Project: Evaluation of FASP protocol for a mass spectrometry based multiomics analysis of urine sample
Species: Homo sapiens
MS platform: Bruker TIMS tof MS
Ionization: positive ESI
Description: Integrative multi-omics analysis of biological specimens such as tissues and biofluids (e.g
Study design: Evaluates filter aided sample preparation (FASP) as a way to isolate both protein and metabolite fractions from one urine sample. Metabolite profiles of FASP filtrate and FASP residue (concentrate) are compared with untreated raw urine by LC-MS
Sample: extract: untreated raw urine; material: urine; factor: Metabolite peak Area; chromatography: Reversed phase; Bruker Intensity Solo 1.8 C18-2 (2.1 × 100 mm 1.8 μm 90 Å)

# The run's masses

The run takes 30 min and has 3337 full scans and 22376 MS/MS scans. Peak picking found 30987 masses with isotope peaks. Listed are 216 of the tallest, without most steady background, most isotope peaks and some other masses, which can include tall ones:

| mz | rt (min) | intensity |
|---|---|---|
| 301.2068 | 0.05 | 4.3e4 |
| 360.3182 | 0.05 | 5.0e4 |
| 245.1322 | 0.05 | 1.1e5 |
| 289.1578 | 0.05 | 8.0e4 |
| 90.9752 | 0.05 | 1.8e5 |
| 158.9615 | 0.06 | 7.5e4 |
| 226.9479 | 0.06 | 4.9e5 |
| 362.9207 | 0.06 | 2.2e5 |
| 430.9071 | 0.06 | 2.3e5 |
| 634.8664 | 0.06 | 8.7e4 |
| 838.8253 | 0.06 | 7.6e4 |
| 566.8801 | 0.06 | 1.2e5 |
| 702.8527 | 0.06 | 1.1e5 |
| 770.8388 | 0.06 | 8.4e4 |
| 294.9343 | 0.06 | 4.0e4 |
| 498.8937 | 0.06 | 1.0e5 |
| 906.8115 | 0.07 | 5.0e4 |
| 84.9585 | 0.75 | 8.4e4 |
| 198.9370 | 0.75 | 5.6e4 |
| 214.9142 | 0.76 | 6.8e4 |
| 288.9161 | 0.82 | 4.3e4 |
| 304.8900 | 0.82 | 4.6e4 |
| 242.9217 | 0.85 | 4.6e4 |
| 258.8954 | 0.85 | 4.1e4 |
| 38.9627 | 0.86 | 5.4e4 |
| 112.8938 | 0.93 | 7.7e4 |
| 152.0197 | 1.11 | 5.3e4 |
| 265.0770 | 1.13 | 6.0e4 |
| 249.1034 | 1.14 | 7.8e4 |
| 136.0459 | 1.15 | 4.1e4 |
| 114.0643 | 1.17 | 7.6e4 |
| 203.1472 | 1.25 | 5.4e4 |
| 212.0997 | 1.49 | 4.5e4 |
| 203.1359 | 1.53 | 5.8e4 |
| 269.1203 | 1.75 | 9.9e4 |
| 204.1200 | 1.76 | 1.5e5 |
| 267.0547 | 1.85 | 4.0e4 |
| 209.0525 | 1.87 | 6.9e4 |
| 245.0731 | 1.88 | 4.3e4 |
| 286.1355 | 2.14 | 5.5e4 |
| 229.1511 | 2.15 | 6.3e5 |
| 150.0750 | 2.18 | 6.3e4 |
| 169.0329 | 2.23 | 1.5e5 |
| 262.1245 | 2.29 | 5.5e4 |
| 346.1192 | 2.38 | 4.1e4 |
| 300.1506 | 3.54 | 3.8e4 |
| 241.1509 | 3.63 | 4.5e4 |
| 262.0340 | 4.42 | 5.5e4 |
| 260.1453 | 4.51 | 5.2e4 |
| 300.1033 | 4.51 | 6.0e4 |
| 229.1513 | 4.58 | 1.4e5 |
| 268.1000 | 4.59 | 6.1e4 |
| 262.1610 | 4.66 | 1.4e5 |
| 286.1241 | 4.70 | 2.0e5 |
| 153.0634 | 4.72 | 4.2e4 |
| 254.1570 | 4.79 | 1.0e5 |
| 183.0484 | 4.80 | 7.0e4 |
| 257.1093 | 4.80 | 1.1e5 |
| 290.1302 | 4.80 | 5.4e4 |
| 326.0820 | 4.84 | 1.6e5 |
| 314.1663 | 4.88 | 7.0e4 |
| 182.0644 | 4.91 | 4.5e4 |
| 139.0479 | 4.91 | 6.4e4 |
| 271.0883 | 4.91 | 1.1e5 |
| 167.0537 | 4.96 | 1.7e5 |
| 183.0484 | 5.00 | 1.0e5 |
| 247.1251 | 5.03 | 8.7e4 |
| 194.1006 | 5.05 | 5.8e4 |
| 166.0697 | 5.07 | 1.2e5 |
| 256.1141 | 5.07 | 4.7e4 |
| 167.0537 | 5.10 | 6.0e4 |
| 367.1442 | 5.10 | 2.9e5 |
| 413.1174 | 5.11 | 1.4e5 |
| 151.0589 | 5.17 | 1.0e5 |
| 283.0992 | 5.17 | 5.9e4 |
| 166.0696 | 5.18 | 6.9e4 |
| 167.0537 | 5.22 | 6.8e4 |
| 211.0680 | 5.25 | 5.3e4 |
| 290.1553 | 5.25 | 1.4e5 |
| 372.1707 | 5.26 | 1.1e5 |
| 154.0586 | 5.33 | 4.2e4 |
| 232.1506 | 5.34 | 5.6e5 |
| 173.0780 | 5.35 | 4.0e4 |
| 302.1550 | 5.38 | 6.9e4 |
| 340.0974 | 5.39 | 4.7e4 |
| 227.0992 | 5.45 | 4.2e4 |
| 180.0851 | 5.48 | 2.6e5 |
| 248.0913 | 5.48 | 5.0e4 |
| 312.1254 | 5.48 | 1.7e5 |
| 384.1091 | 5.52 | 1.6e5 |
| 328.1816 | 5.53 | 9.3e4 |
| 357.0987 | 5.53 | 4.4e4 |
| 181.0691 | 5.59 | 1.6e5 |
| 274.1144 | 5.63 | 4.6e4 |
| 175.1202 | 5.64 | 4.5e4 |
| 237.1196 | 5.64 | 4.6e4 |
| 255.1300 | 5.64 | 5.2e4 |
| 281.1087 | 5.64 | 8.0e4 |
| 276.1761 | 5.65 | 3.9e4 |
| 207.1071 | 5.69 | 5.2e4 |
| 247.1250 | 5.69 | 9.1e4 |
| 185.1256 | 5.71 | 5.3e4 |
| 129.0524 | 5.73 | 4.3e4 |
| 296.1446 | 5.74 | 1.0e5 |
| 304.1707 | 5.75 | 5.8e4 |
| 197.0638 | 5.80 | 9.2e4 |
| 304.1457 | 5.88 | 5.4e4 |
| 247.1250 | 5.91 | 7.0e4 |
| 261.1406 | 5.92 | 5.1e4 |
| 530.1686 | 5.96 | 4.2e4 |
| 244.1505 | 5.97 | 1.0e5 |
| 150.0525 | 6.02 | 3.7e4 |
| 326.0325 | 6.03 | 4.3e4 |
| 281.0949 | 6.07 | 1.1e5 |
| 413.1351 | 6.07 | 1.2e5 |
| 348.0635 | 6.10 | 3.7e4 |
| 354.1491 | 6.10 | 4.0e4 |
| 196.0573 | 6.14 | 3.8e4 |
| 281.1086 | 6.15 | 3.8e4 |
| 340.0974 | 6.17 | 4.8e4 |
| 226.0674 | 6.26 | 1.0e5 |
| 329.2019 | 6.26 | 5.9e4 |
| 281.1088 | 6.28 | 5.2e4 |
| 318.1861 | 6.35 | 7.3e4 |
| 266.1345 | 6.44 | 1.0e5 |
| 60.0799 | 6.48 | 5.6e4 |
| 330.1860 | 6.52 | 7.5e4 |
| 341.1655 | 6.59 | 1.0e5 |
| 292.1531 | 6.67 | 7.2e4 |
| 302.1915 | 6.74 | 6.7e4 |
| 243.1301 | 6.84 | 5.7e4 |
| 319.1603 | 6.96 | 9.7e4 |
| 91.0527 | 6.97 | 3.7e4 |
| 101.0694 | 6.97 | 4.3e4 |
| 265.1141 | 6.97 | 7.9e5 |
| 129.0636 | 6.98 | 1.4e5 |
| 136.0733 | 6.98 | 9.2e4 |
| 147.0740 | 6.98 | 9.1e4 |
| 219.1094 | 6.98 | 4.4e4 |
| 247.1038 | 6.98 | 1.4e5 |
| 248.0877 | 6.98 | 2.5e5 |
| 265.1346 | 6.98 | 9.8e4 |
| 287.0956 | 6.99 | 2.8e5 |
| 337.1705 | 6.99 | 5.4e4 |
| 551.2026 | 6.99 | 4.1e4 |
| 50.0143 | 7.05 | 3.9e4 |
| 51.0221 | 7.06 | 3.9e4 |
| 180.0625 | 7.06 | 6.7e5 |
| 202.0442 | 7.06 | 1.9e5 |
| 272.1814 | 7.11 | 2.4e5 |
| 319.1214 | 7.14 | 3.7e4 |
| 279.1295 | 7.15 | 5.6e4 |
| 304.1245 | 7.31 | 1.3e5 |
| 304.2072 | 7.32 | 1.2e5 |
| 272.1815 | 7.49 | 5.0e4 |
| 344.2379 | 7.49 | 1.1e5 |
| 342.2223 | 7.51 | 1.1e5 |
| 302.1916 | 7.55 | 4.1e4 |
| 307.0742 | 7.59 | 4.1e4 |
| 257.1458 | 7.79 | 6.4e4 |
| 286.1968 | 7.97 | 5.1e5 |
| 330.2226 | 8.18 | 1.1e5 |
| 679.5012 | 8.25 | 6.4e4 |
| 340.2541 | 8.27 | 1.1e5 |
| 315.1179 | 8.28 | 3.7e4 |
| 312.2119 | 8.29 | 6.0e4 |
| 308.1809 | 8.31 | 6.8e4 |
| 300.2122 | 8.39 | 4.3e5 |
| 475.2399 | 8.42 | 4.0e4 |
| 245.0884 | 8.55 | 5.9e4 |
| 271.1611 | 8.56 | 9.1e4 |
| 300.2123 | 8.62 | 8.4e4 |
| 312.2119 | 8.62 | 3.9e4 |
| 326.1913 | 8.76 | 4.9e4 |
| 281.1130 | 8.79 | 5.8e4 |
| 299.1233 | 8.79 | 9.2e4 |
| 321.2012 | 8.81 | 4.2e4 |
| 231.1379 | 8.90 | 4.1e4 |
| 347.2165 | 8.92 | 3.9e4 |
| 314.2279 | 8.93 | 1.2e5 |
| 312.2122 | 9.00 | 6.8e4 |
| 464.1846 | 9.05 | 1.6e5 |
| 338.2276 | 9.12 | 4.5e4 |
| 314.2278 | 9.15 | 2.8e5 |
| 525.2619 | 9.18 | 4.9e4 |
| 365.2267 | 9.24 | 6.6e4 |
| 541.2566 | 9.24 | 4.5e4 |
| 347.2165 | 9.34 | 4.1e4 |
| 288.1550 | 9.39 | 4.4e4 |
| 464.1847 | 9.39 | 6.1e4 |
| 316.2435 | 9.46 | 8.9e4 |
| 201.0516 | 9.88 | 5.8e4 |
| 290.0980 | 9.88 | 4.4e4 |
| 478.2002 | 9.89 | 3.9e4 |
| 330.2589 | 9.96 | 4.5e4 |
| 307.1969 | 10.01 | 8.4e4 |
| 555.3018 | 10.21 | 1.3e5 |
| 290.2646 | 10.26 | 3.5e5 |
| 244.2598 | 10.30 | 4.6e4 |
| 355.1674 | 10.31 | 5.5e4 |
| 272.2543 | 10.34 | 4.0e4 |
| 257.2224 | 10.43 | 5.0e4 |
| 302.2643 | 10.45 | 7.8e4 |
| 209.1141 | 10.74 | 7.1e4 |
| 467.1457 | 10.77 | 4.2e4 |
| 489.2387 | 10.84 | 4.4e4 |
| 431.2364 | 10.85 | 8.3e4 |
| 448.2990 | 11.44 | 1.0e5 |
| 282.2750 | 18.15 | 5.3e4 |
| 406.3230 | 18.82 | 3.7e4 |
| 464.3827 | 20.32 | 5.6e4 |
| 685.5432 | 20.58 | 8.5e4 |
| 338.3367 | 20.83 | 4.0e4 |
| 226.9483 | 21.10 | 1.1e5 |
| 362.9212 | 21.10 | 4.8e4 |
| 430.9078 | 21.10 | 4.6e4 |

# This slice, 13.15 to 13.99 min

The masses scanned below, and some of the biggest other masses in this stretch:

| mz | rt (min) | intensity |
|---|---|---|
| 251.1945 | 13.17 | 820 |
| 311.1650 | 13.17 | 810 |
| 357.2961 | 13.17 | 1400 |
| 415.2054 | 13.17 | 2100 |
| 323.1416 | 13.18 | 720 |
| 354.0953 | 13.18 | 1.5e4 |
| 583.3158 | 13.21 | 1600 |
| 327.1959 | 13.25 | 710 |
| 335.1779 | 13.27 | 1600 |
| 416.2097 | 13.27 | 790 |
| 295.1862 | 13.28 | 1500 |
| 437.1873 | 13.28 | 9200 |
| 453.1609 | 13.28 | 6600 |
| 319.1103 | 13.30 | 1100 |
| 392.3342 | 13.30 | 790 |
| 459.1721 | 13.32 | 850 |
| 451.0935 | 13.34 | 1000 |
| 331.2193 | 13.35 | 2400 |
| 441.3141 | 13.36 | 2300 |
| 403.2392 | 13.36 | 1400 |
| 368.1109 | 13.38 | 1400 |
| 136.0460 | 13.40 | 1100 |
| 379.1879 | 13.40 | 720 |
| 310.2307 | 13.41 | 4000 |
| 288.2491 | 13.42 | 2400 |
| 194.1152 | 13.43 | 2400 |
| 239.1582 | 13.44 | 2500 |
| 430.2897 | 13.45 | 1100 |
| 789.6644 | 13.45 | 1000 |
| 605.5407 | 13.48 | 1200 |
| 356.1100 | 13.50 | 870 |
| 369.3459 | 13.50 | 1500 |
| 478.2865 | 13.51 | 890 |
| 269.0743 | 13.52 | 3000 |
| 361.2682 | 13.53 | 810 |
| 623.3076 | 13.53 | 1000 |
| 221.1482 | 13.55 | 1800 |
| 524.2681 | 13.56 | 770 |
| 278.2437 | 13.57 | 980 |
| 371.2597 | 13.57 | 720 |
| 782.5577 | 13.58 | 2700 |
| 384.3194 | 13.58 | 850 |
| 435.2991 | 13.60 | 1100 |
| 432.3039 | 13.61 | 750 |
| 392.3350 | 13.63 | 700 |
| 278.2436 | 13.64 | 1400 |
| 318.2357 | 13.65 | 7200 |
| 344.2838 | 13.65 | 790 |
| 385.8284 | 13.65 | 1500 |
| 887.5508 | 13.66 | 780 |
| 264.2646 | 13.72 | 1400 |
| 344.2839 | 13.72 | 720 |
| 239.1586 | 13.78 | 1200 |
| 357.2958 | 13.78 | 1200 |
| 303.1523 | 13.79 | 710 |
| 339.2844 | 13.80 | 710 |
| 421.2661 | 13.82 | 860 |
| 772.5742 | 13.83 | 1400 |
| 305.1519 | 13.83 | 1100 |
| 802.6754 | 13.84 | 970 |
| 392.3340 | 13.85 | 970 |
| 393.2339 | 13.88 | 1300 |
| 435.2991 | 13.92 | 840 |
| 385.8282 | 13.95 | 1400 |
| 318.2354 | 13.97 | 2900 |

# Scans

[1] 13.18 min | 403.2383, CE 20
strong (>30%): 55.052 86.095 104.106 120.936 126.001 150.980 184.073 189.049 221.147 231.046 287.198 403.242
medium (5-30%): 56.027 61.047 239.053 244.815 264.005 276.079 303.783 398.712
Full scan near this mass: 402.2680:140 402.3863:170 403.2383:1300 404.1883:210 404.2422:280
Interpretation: Low-mass fragments fit 104.106 C5H14NO+, 86.095 C5H12N+, 55.052 C4H7+. Commonly read as 104.106 (choline), though other structures fit. Formula: undetermined. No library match.

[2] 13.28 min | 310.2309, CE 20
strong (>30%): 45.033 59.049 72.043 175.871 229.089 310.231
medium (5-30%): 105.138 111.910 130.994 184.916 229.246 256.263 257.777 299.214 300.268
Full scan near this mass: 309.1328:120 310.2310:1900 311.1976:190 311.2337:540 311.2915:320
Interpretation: Ion formula probably C16H33NNaO3+. Another ion of the same compound would help confirm this.

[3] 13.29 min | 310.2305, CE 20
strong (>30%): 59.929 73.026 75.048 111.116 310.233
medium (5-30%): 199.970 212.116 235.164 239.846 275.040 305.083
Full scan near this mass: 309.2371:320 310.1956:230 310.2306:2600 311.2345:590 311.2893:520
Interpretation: Ion formula probably C16H33NNaO3+. Another ion of the same compound would help confirm this.

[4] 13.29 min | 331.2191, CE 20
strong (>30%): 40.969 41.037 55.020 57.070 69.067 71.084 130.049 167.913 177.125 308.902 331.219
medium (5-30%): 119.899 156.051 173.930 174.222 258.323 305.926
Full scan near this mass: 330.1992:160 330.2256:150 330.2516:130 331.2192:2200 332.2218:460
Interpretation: Low-mass fragments fit 71.084 C5H11+, 57.070 C4H9+, 41.037 C3H5+. Formula: undetermined. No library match.

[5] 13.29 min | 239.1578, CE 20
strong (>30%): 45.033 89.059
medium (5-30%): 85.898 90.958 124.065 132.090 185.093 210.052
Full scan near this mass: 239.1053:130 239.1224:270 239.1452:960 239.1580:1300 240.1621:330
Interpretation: Low-mass fragments fit 89.059 C4H9O2+, 45.033 C2H5O+. Commonly read as 89.059 (polyethylene glycol unit), though other structures fit. Formula: undetermined. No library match. The spectrum may be mixed.

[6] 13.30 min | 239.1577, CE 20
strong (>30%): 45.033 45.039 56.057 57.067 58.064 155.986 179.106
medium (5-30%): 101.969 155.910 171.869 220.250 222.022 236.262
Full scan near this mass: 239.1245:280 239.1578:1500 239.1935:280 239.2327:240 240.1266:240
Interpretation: Low-mass fragments fit 58.064 C3H8N+, 45.033 C2H5O+. Formula: undetermined. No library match.

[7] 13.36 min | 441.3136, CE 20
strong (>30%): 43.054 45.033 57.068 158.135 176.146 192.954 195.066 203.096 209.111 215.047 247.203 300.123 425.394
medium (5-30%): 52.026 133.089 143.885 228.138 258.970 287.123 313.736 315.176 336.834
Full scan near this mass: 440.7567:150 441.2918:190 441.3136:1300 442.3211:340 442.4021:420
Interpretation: Low-mass fragments fit 57.068 C4H9+, 45.033 C2H5O+, 43.054 C3H7+. Formula: undetermined. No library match.

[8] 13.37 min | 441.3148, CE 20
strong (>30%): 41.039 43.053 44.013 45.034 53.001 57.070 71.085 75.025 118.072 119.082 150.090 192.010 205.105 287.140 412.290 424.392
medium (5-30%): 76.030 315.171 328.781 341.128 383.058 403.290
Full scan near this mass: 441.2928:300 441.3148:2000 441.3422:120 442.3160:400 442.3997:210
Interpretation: Low-mass fragments fit 71.085 C5H11+, 57.070 C4H9+, 45.034 C2H5O+, 43.053 C3H7+, 41.039 C3H5+. Formula: undetermined. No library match.

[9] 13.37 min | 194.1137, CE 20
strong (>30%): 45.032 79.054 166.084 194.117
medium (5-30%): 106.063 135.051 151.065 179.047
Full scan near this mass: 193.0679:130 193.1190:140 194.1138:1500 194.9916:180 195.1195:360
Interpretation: Losses from the precursor: C2H4 to 166.084. Low-mass fragments fit 45.032 C2H5O+. Formula: undetermined. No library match.

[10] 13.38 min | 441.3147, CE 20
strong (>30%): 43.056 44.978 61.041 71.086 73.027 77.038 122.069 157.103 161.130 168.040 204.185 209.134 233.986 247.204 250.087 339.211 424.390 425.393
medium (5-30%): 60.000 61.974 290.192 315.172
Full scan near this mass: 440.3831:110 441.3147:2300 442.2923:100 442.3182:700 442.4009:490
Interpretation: Low-mass fragments fit 73.027 C3H5O2+, 71.086 C5H11+. Formula: undetermined. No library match.

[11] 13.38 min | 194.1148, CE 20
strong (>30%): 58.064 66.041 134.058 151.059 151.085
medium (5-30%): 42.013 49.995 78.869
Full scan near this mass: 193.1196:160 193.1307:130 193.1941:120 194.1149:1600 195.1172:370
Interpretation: [M+H]+ of C11H15NO2; best candidate, uncertain: Ethyl 4-(dimethylamino)benzoate, CCOC(=O)c1ccc(N(C)C)cc1. This scan alone may not settle the call. Confidence 0.53.
Candidates for C11H15NO2 [M+H]+, with the chance of each:
  Ethyl 4-(dimethylamino)benzoate, CCOC(=O)c1ccc(N(C)C)cc1, p=53%
  ethyl 3-(dimethylamino)benzoate, CCOC(=O)c1cccc(N(C)C)c1, p=3%
  not listed, p=44%

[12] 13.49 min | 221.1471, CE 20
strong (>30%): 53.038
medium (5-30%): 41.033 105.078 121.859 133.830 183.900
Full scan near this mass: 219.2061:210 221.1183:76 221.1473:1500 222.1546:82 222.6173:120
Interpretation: Ion formula probably C12H22NaO2+. This scan alone may not settle the call. Confidence 0.73.

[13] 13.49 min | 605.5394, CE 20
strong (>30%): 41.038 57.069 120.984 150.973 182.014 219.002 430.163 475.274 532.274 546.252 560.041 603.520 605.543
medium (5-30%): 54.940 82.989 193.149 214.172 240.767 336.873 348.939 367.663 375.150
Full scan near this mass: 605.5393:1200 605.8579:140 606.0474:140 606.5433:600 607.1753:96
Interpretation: Ion formula probably C39H73O4+. This scan alone may not settle the call. Much of the strong signal is not assigned to this ion.

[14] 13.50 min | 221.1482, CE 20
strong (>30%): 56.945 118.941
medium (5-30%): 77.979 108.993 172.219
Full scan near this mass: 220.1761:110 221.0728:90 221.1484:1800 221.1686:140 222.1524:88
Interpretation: Ion formula probably C12H22NaO2+. This scan alone may not settle the call. Much of the strong signal is not assigned to this ion.

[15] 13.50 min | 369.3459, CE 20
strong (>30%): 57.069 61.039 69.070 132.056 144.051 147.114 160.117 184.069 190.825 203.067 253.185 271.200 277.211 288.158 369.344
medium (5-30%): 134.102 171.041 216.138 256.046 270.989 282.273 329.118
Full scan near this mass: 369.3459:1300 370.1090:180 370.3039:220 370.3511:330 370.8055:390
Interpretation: Low-mass fragments fit 69.070 C5H9+, 57.069 C4H9+. Formula: undetermined. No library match.

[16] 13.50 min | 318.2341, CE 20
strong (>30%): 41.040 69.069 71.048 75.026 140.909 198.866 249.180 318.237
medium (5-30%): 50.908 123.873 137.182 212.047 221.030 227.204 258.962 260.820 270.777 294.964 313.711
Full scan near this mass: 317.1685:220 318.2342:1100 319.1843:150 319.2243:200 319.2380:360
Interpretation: Low-mass fragments fit 69.069 C5H9+, 41.040 C3H5+. Formula: undetermined. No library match.

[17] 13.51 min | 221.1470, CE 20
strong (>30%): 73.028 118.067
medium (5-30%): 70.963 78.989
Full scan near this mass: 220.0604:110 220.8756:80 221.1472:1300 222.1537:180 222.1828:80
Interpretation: Ion formula probably C12H22NaO2+. This scan alone may not settle the call.

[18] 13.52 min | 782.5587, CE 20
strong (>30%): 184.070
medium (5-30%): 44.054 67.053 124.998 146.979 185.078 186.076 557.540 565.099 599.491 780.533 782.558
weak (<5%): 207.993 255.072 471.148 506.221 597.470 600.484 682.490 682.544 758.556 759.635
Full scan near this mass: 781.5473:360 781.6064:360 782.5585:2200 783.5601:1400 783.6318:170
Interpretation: Peaks explained: 184.070 C5H15NO4P+, 67.053 C5H7+. Likely the lipid PC 36:4 (C44H80NO8P, [M+H]+). Confidence 0.75.

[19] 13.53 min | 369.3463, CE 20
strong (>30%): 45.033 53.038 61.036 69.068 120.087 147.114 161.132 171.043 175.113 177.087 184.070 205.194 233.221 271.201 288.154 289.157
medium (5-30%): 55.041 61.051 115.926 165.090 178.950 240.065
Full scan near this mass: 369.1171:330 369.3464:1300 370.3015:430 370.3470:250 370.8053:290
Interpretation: Low-mass fragments fit 69.068 C5H9+, 45.033 C2H5O+. Formula: undetermined. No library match. The spectrum may be mixed.

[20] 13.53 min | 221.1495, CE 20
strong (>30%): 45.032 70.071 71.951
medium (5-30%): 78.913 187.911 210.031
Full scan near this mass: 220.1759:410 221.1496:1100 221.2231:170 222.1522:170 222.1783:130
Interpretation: Ion formula probably C12H22NaO2+. This scan alone may not settle the call. Much of the strong signal is not assigned to this ion.

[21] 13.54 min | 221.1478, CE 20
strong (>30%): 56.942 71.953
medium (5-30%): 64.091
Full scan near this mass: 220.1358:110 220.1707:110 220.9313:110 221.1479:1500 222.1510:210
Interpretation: Ion formula probably C12H22NaO2+. This scan alone may not settle the call. Much of the strong signal is not assigned to this ion.

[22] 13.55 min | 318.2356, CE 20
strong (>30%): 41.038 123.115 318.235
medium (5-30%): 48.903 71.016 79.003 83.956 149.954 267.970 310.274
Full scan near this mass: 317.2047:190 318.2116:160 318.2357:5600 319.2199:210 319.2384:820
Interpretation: Low-mass fragments fit 41.038 C3H5+. Candidate ion formulas, none certain: C15H32N3O4+, score 0.21. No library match.

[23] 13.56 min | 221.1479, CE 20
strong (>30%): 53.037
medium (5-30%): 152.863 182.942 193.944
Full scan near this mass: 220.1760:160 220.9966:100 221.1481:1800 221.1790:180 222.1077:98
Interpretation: Ion formula probably C12H22NaO2+. This scan alone may not settle the call. Confidence 0.74.

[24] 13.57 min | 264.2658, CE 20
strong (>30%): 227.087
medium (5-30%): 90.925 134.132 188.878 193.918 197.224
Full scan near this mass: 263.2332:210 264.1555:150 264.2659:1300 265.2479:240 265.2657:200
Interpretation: Ion formula probably C18H34N+. May be an in-source fragment. Much of the strong signal is not assigned to this ion.

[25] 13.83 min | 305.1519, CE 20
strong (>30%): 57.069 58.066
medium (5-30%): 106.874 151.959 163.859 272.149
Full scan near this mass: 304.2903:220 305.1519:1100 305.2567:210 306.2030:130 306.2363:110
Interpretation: Low-mass fragments fit 58.066 C3H8N+, 57.069 C4H9+. Formula: undetermined. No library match.

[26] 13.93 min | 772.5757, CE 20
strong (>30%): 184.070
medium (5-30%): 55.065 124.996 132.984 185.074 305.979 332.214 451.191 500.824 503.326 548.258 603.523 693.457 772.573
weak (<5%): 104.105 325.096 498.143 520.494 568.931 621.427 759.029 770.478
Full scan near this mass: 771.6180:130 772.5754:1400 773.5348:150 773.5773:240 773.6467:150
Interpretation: Ion formula probably C43H83NO8P+.

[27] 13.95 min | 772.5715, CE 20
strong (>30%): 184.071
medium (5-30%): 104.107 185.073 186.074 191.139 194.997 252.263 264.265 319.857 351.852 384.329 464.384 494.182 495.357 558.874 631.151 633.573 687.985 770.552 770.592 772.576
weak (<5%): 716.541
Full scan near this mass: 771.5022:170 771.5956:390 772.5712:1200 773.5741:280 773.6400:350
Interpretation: Fragments: 495.357 C29H52O4P+, 464.384 C25H55NO4P+, 264.265 C18H34N+, 184.071 C5H15NO4P+, 104.107 C5H14NO+. Ion formula probably C43H83NO8P+.

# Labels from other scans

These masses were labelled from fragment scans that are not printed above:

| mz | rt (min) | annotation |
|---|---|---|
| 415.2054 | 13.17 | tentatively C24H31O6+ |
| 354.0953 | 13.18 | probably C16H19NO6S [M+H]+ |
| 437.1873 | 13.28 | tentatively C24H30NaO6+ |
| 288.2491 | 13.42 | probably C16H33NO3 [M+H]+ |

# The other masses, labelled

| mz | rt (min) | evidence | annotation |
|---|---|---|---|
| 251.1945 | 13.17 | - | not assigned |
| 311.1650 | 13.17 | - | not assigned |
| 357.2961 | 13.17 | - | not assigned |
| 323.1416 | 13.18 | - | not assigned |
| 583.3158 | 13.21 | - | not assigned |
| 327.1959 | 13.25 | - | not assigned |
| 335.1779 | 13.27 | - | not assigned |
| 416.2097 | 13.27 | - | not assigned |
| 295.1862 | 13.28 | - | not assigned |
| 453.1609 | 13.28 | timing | probably [M+K]+ of the molecule that gives 437.1873 (tentatively C24H30O6) |
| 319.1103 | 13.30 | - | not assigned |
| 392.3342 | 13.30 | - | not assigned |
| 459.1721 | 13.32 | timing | probably [M+2Na-H]+ of the molecule that gives 437.1873 (tentatively C24H30O6) |
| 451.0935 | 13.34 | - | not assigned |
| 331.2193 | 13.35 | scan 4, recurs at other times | not assigned (perhaps background, or a peak's tail) |
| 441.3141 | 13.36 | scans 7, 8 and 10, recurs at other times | not assigned (perhaps background, or a peak's tail) |
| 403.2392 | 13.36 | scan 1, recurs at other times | not assigned (perhaps background, or a peak's tail) |
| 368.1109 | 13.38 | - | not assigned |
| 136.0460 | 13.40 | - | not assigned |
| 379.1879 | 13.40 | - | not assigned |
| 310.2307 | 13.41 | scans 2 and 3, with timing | probably [M+Na]+ of the molecule that gives 288.2491 (C16H33NO3) |
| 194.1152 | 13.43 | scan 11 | tentatively Ethyl 4-(dimethylamino)benzoate, C11H15NO2 [M+H]+ |
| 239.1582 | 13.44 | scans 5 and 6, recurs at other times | not assigned (perhaps background, or a peak's tail) |
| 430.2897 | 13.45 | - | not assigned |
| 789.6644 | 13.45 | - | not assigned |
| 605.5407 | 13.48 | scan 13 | tentatively C39H73O4+ (the spectrum may be mixed) |
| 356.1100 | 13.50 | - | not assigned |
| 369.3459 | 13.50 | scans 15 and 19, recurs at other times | not assigned (perhaps background, or a peak's tail) |
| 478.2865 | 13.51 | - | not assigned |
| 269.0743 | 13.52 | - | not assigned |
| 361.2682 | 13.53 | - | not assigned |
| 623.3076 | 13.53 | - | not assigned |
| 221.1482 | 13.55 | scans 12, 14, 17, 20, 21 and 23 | tentatively C12H22NaO2+ |
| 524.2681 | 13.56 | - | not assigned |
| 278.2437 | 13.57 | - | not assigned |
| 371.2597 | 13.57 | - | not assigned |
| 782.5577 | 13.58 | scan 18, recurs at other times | likely PC 36:4, C44H80NO8P [M+H]+ (perhaps background, or a peak's tail) |
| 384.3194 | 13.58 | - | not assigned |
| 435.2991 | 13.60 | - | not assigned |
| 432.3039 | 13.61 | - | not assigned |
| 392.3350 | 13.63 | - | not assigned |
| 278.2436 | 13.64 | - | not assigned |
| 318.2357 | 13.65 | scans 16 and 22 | not assigned |
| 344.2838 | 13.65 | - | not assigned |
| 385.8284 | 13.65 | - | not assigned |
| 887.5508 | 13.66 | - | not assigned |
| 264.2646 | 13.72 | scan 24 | tentatively C18H34N+ (the spectrum may be mixed) |
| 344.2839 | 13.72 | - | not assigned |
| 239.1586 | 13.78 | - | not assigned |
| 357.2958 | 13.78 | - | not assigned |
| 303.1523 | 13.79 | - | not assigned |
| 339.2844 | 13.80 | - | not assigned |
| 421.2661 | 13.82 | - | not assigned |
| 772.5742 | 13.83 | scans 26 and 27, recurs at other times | tentatively C43H83NO8P+ (perhaps background, or a peak's tail) |
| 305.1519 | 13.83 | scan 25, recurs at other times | not assigned (perhaps background, or a peak's tail) |
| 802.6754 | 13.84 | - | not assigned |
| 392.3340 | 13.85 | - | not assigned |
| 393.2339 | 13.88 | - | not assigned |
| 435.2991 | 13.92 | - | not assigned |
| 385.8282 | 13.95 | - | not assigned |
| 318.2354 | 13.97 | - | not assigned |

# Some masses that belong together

- At 13.28 min, 3 masses probably come from one molecule, C24H30O6: 437.1873 [M+Na]+, 453.1609 [M+K]+ and 459.1721 [M+2Na-H]+.
- At 13.42 min, 2 masses probably come from one molecule, C16H33NO3: 288.2491 [M+H]+ and 310.2307 [M+Na]+.